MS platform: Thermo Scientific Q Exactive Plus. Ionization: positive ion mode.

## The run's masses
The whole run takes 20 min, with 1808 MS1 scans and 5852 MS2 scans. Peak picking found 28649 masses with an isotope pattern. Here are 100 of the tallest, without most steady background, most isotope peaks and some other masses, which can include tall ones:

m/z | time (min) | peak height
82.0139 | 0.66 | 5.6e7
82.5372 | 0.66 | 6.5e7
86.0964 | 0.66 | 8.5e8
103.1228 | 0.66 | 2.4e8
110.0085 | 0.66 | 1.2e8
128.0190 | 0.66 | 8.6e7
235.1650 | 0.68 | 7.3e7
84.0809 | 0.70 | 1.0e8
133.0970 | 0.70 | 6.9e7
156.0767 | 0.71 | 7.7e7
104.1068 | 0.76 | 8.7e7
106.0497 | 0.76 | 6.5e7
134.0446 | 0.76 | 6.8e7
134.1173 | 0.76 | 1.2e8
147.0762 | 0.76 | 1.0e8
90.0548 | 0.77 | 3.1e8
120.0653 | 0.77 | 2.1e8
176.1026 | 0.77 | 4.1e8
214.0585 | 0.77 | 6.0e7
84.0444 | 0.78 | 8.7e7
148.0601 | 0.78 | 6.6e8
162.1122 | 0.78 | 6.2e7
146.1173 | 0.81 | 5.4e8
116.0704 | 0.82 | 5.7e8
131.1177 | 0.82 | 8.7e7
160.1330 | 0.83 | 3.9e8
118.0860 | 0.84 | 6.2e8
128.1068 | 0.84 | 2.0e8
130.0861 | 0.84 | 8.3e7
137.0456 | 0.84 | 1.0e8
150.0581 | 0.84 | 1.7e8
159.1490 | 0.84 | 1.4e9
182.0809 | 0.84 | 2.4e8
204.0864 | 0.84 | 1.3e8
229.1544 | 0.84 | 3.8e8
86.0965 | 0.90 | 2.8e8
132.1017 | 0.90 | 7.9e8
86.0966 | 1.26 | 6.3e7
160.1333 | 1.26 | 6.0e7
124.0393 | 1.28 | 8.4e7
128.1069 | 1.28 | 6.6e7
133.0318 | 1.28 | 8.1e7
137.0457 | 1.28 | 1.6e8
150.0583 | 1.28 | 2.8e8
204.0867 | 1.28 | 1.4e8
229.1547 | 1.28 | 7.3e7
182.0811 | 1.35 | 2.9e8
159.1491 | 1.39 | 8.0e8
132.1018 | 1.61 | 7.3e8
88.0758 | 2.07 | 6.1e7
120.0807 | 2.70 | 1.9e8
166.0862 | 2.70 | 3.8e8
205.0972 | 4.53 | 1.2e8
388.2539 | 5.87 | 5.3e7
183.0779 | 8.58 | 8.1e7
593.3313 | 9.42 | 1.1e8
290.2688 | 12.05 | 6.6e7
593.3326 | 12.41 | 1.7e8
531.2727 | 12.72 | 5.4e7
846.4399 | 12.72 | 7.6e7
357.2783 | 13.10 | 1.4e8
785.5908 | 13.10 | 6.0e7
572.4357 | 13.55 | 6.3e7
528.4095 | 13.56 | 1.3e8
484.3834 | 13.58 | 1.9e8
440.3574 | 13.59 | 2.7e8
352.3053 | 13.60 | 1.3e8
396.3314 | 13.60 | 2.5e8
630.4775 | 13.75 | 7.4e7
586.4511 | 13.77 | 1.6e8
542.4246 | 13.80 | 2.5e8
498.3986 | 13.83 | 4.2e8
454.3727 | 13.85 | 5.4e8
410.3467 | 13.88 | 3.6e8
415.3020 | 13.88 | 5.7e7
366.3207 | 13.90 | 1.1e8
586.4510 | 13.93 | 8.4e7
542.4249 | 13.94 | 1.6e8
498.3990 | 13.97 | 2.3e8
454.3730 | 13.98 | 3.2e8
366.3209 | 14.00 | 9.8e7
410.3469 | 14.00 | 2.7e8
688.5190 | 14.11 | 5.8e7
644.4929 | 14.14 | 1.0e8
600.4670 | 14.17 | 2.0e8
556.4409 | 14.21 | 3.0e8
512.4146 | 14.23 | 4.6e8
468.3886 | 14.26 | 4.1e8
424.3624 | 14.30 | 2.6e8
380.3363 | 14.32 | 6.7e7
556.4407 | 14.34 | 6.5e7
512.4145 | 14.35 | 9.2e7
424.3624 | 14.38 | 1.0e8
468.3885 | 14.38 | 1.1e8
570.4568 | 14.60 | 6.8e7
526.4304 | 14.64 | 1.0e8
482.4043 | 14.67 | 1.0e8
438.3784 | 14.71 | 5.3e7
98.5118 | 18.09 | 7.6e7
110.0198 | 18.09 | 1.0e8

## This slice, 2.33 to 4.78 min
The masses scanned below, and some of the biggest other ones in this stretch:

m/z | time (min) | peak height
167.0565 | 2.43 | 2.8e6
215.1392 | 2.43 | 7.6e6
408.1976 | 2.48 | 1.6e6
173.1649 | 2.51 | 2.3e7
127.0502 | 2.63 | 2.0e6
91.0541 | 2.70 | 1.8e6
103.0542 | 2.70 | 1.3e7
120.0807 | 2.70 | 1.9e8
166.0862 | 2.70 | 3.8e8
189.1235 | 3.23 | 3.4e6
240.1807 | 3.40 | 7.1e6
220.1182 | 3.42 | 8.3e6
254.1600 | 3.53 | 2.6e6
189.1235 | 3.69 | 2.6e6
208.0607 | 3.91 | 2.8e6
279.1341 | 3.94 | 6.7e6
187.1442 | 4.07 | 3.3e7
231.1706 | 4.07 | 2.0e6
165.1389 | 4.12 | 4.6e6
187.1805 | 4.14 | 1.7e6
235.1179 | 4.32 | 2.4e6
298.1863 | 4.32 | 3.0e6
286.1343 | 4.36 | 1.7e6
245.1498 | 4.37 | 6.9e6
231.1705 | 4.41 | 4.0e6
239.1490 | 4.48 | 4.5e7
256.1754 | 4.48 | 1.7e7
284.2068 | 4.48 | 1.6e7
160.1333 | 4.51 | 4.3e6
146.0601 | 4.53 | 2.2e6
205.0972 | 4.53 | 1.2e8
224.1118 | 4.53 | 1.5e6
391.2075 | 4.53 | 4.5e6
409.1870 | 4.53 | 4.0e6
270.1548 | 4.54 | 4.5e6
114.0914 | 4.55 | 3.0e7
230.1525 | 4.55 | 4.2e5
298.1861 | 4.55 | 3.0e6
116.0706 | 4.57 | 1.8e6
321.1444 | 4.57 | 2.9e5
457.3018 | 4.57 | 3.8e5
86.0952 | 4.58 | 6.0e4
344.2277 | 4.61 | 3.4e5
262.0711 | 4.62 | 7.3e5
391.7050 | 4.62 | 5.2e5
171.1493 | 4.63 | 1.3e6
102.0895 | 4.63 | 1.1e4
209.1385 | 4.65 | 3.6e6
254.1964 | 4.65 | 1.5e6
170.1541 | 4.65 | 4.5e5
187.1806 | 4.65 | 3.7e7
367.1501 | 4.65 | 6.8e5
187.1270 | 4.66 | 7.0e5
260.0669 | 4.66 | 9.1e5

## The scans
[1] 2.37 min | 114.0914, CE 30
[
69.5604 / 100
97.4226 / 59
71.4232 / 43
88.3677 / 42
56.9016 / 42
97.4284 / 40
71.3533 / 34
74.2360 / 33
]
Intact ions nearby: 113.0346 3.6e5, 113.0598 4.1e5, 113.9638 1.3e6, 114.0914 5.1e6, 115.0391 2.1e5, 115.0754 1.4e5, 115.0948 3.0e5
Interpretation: Ion formula probably C6H12NO+. Possibly formed in the source. Some main peaks are unassigned, so the spectrum may be mixed.

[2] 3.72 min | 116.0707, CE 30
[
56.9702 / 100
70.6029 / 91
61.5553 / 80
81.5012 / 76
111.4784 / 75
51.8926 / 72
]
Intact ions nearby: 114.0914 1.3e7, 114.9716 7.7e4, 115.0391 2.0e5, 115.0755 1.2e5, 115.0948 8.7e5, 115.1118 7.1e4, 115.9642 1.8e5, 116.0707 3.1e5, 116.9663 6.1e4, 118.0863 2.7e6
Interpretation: Ion formula probably C5H10NO2+. This scan alone may not settle the call. Some main peaks are unassigned, so the spectrum may be mixed. The spectrum may be mixed.

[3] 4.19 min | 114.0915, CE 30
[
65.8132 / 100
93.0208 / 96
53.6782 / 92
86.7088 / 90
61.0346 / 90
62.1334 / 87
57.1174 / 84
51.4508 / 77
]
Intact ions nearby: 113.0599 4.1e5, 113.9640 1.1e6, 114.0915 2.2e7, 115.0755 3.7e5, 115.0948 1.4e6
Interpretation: Ion formula probably C6H12NO+. This scan alone may not settle the call. Some main peaks are unassigned, so the spectrum may be mixed.

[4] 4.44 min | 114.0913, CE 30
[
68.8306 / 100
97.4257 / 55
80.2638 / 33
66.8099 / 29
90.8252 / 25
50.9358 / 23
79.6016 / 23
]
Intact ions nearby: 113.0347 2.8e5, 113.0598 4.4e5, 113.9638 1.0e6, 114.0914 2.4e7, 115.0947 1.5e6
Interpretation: Ion formula probably C6H12NO+. This scan alone may not settle the call. Some main peaks are unassigned, so the spectrum may be mixed.

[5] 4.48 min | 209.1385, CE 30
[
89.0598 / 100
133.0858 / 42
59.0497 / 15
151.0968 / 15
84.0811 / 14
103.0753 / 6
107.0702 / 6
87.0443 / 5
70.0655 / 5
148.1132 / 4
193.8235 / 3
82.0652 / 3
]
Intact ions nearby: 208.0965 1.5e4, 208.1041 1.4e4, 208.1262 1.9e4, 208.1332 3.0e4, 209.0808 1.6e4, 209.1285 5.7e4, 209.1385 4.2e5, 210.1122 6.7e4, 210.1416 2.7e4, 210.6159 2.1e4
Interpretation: Best formula C9H20O5 as [M+H]+; not identified further.
Fragment ions:
59.0497 C3H7O+
87.0443 C4H7O2+
89.0598 C4H9O2+
103.0753 C5H11O2+
107.0702 C4H11O3+
133.0858 C6H13O3+
151.0968 C6H15O4+

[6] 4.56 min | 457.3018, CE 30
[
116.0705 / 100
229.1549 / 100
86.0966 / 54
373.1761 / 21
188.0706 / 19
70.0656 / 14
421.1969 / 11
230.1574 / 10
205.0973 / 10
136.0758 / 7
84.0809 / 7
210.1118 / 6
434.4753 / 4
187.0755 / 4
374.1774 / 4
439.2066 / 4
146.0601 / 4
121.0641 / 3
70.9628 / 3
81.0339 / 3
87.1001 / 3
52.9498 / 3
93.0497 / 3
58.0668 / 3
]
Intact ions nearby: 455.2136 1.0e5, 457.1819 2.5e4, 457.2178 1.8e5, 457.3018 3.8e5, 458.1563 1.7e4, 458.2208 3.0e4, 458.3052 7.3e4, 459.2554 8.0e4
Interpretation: The ion is C22H41N4O6+.
Fragment ions:
70.0656 C4H8N+
84.0809 C5H10N+
86.0966 C5H12N+
116.0705 C5H10NO2+
136.0758 C8H10NO+
187.0755 C12H11O2+
188.0706 C11H10NO2+
205.0973 C11H13N2O2+
210.1118 C11H16NO3+
229.1549 C11H21N2O3+

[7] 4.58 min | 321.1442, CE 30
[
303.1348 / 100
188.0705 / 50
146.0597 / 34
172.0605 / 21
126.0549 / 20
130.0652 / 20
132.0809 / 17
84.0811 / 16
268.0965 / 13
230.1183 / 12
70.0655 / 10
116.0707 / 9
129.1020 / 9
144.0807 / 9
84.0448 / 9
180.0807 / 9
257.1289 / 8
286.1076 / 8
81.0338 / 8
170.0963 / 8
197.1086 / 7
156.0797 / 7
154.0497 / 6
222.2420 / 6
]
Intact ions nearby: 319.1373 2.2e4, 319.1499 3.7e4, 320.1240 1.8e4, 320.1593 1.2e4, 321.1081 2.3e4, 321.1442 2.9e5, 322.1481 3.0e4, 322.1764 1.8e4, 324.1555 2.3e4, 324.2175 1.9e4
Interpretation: C16H21N2O5+; most likely C16H20N2O5 as [M+H]+. No structure assigned. Likely class: Carboxylic acids and derivatives.
Fragment ions:
70.0655 C4H8N+
81.0338 C5H5O+
84.0448 C4H6NO+
84.0811 C5H10N+
116.0707 C5H10NO2+
126.0549 C6H8NO2+
129.1020 C6H13N2O+
130.0652 C9H8N+
132.0809 C9H10N+
144.0807 C10H10N+
146.0597 C9H8NO+
154.0497 C7H8NO3+
170.0963 C12H12N+
172.0605 C7H10NO4+
180.0807 C13H10N+
188.0705 C11H10NO2+
230.1183 C14H16NO2+
257.1289 C15H17N2O2+
268.0965 C16H14NO3+
286.1076 C16H16NO4+
303.1348 C16H19N2O4+

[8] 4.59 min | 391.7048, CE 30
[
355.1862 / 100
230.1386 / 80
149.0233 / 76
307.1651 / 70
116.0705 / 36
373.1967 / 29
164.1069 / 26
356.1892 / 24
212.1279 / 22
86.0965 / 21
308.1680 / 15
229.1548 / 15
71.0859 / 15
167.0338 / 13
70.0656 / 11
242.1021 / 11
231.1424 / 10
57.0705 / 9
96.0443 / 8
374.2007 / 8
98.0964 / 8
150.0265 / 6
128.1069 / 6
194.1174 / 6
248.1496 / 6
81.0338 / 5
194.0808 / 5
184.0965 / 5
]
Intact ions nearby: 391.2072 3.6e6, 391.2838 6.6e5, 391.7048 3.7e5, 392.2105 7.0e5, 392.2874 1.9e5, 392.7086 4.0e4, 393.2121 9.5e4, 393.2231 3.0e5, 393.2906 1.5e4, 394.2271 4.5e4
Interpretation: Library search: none. No confident formula. By mass alone: 164.1069 C10H14NO+, 128.1069 C7H14NO+, 116.0705 C5H10NO2+, 98.0964 C6H12N+, 96.0443 C5H6NO+, 86.0965 C5H12N+, 81.0338 C5H5O+, 71.0859 C5H11+, 70.0656 C4H8N+, 57.0705 C4H9+. Possible markers: 86.0965 (leucine or isoleucine immonium). The spectrum may be mixed.

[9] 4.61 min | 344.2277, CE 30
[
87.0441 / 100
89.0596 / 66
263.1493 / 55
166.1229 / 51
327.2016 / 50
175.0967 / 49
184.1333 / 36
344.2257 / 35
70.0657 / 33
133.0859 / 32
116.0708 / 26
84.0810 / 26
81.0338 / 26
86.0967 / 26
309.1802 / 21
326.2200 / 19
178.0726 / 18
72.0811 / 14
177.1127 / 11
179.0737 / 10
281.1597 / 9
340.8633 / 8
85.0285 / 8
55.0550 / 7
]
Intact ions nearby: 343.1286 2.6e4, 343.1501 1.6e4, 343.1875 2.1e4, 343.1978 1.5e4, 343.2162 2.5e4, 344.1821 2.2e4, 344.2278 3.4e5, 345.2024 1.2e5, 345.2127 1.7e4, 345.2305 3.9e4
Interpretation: The ion is C14H34NO8+.
Fragment ions:
55.0550 C4H7+
81.0338 C5H5O+
85.0285 C4H5O2+
87.0441 C4H7O2+
89.0596 C4H9O2+
133.0859 C6H13O3+
166.1229 C10H16NO+
175.0967 C8H15O4+
177.1127 C8H17O4+
184.1333 C10H18NO2+
263.1493 C12H23O6+
281.1597 C12H25O7+
327.2016 C14H31O8+
344.2257 C14H34NO8+ precursor

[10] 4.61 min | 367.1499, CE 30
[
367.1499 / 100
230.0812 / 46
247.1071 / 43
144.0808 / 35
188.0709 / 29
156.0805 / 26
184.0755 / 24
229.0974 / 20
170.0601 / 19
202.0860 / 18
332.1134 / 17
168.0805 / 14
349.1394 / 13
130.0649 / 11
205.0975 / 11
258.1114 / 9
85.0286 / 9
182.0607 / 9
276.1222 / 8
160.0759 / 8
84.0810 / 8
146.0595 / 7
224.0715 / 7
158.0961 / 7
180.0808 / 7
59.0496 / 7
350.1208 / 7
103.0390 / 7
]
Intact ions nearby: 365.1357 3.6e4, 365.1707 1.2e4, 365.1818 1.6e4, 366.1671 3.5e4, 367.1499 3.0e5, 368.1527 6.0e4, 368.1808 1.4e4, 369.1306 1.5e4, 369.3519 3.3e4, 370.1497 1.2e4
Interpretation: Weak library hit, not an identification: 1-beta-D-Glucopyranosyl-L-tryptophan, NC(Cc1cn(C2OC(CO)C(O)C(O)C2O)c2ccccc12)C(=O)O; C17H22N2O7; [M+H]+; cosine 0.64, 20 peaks. Tentative formulas, best first: C17H23N2O7+ 0.94. If right, neutral C17H22N2O7, [M+H]+. If C17H23N2O7+: assigned product ions: 349.1394 C17H21N2O6+, 332.1134 C17H18NO6+, 276.1222 C15H18NO4+, 258.1114 C15H16NO3+, 247.1071 C13H15N2O3+, 230.0812 C13H12NO3+, 229.0974 C13H13N2O2+, 224.0715 C14H10NO2+, 205.0975 C11H13N2O2+, 202.0860 C12H12NO2+, 188.0709 C11H10NO2+, 184.0755 C12H10NO+, 182.0607 C12H8NO+, 180.0808 C13H10N+, 170.0601 C11H8NO+, 168.0805 C12H10N+, 160.0759 C10H10NO+, 158.0961 C11H12N+, 156.0805 C11H10N+, 146.0595 C9H8NO+, 144.0808 C10H10N+, 130.0649 C9H8N+, 103.0390 C4H7O3+, 85.0286 C4H5O2+, 84.0810 C5H10N+, 59.0496 C3H7O+. Mass differences fit H2O to 349.1394, H2O + NH3 to 332.1134, C6H10O5 to 205.0975.

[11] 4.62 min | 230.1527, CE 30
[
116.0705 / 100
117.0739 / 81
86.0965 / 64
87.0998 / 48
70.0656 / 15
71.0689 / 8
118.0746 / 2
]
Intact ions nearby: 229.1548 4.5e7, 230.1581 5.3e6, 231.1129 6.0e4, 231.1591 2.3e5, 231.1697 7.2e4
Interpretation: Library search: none. No confident formula. By mass alone: 86.0965 C5H12N+, 70.0656 C4H8N+. Possible markers: 86.0965 (leucine or isoleucine immonium). The spectrum may be mixed.

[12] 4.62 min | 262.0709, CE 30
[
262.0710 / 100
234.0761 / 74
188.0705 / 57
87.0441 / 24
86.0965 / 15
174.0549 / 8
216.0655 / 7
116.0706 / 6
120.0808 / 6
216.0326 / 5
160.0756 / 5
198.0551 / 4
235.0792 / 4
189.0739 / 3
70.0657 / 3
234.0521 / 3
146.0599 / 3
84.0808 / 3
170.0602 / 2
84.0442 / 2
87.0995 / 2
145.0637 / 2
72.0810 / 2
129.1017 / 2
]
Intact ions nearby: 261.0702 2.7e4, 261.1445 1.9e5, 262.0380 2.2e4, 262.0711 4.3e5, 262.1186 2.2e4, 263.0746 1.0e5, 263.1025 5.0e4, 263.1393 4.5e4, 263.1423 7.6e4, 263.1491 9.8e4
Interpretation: Ion formula probably C13H12NO5+.
Fragment ions:
87.0441 C4H7O2+
160.0756 C10H10NO+
174.0549 C10H8NO2+
188.0705 C11H10NO2+
198.0551 C12H8NO2+
216.0655 C12H10NO3+
234.0761 C12H12NO4+
262.0710 C13H12NO5+ precursor

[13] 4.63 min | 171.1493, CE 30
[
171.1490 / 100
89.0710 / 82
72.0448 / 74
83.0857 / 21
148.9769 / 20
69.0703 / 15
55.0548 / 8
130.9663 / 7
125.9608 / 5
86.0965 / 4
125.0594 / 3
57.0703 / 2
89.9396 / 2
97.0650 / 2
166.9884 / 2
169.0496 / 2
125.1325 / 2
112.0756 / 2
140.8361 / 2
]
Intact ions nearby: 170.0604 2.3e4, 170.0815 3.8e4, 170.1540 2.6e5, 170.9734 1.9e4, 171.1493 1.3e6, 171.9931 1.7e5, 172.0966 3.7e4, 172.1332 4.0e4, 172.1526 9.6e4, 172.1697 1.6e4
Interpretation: C9H19N2O+; most likely C9H18N2O as [M+H]+. No structure assigned.
Fragment ions:
55.0548 C4H7+
69.0703 C5H9+
72.0448 C3H6NO+
83.0857 C6H11+
86.0965 C5H12N+
89.0710 C3H9N2O+
171.1490 C9H19N2O+ precursor
Candidates for C9H18N2O [M+H]+, with the chance of each:
0.27 3-Cyclohexyl-1,1-dimethylurea, CN(C)C(=O)NC1CCCCC1
0.73 not listed

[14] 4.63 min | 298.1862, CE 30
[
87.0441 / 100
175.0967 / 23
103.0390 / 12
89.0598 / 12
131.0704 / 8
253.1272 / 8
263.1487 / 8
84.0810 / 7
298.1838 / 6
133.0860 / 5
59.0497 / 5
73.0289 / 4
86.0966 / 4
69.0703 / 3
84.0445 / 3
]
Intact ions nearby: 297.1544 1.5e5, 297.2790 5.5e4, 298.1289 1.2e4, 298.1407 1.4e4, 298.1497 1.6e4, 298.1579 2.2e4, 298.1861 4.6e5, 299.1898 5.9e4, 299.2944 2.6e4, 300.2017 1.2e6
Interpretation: The ion is C12H28NO7+.
Fragment ions:
59.0497 C3H7O+
87.0441 C4H7O2+
89.0598 C4H9O2+
103.0390 C4H7O3+
131.0704 C6H11O3+
133.0860 C6H13O3+
253.1272 C10H21O7+
263.1487 C12H23O6+
298.1838 C12H28NO7+ precursor

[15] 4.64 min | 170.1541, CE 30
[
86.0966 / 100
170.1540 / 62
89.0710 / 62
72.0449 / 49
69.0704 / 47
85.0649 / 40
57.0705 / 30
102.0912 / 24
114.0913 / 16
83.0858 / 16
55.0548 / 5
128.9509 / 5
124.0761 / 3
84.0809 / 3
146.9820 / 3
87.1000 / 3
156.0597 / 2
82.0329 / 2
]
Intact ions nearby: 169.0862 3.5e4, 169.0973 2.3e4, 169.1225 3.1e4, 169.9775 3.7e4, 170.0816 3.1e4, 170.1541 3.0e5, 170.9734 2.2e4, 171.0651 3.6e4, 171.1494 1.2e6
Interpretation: The ion is C10H20NO+.
Fragment ions:
55.0548 C4H7+
57.0705 C4H9+
69.0704 C5H9+
72.0449 C3H6NO+
83.0858 C6H11+
85.0649 C5H9O+
86.0966 C5H12N+
102.0912 C5H12NO+
114.0913 C6H12NO+
170.1540 C10H20NO+ precursor
Candidates for C10H21NO2 [M+H-H2O]+, with the chance of each:
0.17 N-(4-hydroxypentyl)pentanamide, CCCCC(=O)NCCCC(C)O
0.04 N-(3-hydroxypentyl)pentanamide, CCCCC(=O)NCCC(O)CC
0.79 not listed

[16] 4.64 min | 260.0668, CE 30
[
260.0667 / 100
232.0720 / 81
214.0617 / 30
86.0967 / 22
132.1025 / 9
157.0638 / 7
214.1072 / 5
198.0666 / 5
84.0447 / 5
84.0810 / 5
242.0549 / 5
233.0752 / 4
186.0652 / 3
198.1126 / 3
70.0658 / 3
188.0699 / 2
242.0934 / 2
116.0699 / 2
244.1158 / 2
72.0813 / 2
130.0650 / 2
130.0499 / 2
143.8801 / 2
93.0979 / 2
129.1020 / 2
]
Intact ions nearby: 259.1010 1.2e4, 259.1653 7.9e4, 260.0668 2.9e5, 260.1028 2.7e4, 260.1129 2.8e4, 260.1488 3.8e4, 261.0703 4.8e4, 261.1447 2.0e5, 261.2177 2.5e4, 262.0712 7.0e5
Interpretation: Formula only (level 4): C12H9N3O4, [M+H]+.
Fragment ions:
84.0447 C4H6NO+
198.0666 C11H8N3O+
214.0617 C11H8N3O2+
232.0720 C11H10N3O3+
260.0667 C12H10N3O4+ precursor

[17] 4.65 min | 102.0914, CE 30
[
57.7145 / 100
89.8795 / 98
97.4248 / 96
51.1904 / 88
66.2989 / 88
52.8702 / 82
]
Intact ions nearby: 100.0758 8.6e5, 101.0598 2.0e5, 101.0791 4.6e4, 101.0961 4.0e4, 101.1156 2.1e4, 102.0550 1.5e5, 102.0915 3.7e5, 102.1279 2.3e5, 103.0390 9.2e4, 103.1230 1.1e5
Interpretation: Ion formula probably C5H12NO+. This scan alone may not settle the call. Some main peaks are unassigned, so the spectrum may be mixed. The spectrum may be mixed.

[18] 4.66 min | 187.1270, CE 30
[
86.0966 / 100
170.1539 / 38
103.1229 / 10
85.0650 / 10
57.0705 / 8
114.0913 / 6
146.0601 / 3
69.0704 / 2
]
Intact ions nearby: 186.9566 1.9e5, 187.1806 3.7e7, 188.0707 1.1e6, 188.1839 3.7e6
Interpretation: [M+H]+ of C9H18N2S; best candidate, uncertain: 3-cyclohexyl-1,1-dimethylthiourea, CN(C)C(=S)NC1CCCCC1. This scan alone may not settle the call. The spectrum may be mixed.
Fragment ions:
57.0705 C4H9+
86.0966 C5H12N+
103.1229 C5H15N2+
Candidates for C9H18N2S [M+H]+, with the chance of each:
0.53 3-cyclohexyl-1,1-dimethylthiourea, CN(C)C(=S)NC1CCCCC1
0.47 not listed

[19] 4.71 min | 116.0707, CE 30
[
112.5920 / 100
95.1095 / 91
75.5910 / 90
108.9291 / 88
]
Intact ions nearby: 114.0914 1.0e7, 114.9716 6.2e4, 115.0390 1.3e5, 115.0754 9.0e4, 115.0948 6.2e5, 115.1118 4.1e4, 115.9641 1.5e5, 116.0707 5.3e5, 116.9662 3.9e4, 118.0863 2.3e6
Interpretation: Ion formula probably C5H10NO2+. This scan alone may not settle the call. Some main peaks are unassigned, so the spectrum may be mixed.

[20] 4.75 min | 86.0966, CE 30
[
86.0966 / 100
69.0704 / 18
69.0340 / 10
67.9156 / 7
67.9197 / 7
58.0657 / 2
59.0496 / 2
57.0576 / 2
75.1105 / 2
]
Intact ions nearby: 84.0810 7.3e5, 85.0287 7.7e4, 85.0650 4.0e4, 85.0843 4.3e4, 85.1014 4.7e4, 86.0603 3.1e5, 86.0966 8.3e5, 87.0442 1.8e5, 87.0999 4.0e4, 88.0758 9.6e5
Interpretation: Ion formula probably C5H12N+. This scan alone may not settle the call.

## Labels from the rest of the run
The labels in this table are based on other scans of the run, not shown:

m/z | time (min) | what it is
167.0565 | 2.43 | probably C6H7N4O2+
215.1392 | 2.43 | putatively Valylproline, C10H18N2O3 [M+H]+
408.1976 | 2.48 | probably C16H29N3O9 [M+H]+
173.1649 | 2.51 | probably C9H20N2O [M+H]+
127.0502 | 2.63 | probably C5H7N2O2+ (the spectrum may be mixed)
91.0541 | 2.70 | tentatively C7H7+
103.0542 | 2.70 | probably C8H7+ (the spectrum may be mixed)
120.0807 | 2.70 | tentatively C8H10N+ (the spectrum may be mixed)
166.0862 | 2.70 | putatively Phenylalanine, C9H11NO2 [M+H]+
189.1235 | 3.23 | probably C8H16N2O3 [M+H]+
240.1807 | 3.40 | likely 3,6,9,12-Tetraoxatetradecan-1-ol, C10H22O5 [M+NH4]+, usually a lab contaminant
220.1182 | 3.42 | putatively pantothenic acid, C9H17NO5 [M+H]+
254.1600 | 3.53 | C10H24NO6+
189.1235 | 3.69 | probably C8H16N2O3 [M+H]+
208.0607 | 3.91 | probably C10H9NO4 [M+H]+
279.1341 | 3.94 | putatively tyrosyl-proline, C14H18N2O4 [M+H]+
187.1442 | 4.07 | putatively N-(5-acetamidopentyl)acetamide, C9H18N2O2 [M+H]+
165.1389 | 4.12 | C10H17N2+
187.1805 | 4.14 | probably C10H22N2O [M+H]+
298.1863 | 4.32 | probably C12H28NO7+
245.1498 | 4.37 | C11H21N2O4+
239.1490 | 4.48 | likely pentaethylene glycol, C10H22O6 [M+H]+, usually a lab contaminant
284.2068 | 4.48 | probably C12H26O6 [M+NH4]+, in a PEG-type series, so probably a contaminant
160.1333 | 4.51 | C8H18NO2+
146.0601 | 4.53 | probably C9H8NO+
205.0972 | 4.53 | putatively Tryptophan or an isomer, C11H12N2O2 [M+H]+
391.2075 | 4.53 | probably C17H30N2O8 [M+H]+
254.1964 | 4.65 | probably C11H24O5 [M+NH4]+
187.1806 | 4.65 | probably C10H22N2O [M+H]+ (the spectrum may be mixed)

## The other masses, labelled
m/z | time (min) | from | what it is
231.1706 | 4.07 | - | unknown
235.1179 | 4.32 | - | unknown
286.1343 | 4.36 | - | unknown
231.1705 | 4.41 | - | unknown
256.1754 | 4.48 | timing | probably [M+NH4]+ of the molecule that gives 239.1490 (likely pentaethylene glycol), usually a lab contaminant
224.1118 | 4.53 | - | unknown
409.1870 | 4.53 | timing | probably [2M+H]+ of the molecule that gives 205.0972 (putatively Tryptophan or an isomer)
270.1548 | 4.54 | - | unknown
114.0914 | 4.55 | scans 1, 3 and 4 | tentatively C6H12NO+ (the spectrum may be mixed)
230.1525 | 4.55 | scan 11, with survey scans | probably an isotope peak of 229.1548
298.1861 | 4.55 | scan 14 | C12H28NO7+
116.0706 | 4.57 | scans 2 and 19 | tentatively C5H10NO2+ (the spectrum may be mixed)
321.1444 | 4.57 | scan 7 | probably C16H20N2O5 [M+H]+
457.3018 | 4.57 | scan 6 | C22H41N4O6+
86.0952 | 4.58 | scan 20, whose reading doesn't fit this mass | unknown
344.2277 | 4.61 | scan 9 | C14H34NO8+
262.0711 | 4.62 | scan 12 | tentatively C13H12NO5+
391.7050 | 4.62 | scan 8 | unknown
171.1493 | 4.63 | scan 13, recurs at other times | probably C9H18N2O [M+H]+ (perhaps background, or a peak's tail)
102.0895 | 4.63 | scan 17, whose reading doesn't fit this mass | unknown
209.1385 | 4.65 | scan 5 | probably C9H20O5 [M+H]+
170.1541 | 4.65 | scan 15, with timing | probably [M+H-NH3]+ of the molecule that gives 187.1806 (C10H22N2O)
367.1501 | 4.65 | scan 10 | unknown
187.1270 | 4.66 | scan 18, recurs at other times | tentatively 3-cyclohexyl-1,1-dimethylthiourea, C9H18N2S [M+H]+ (the spectrum may be mixed) (perhaps background, or a peak's tail)
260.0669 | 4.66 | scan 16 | probably C12H9N3O4 [M+H]+

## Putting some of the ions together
- At 4.48 min, 2 masses probably come from one molecule, likely pentaethylene glycol (C10H22O6), usually a lab contaminant: 239.1490 [M+H]+ and 256.1754 [M+NH4]+.
- At 4.53 min, 2 masses probably come from one molecule, putatively Tryptophan or an isomer (C11H12N2O2): 205.0972 [M+H]+ and 409.1870 [2M+H]+.
- At 4.65 min, 2 masses probably come from one molecule, C10H22N2O: 187.1806 [M+H]+ and 170.1541 [M+H-NH3]+.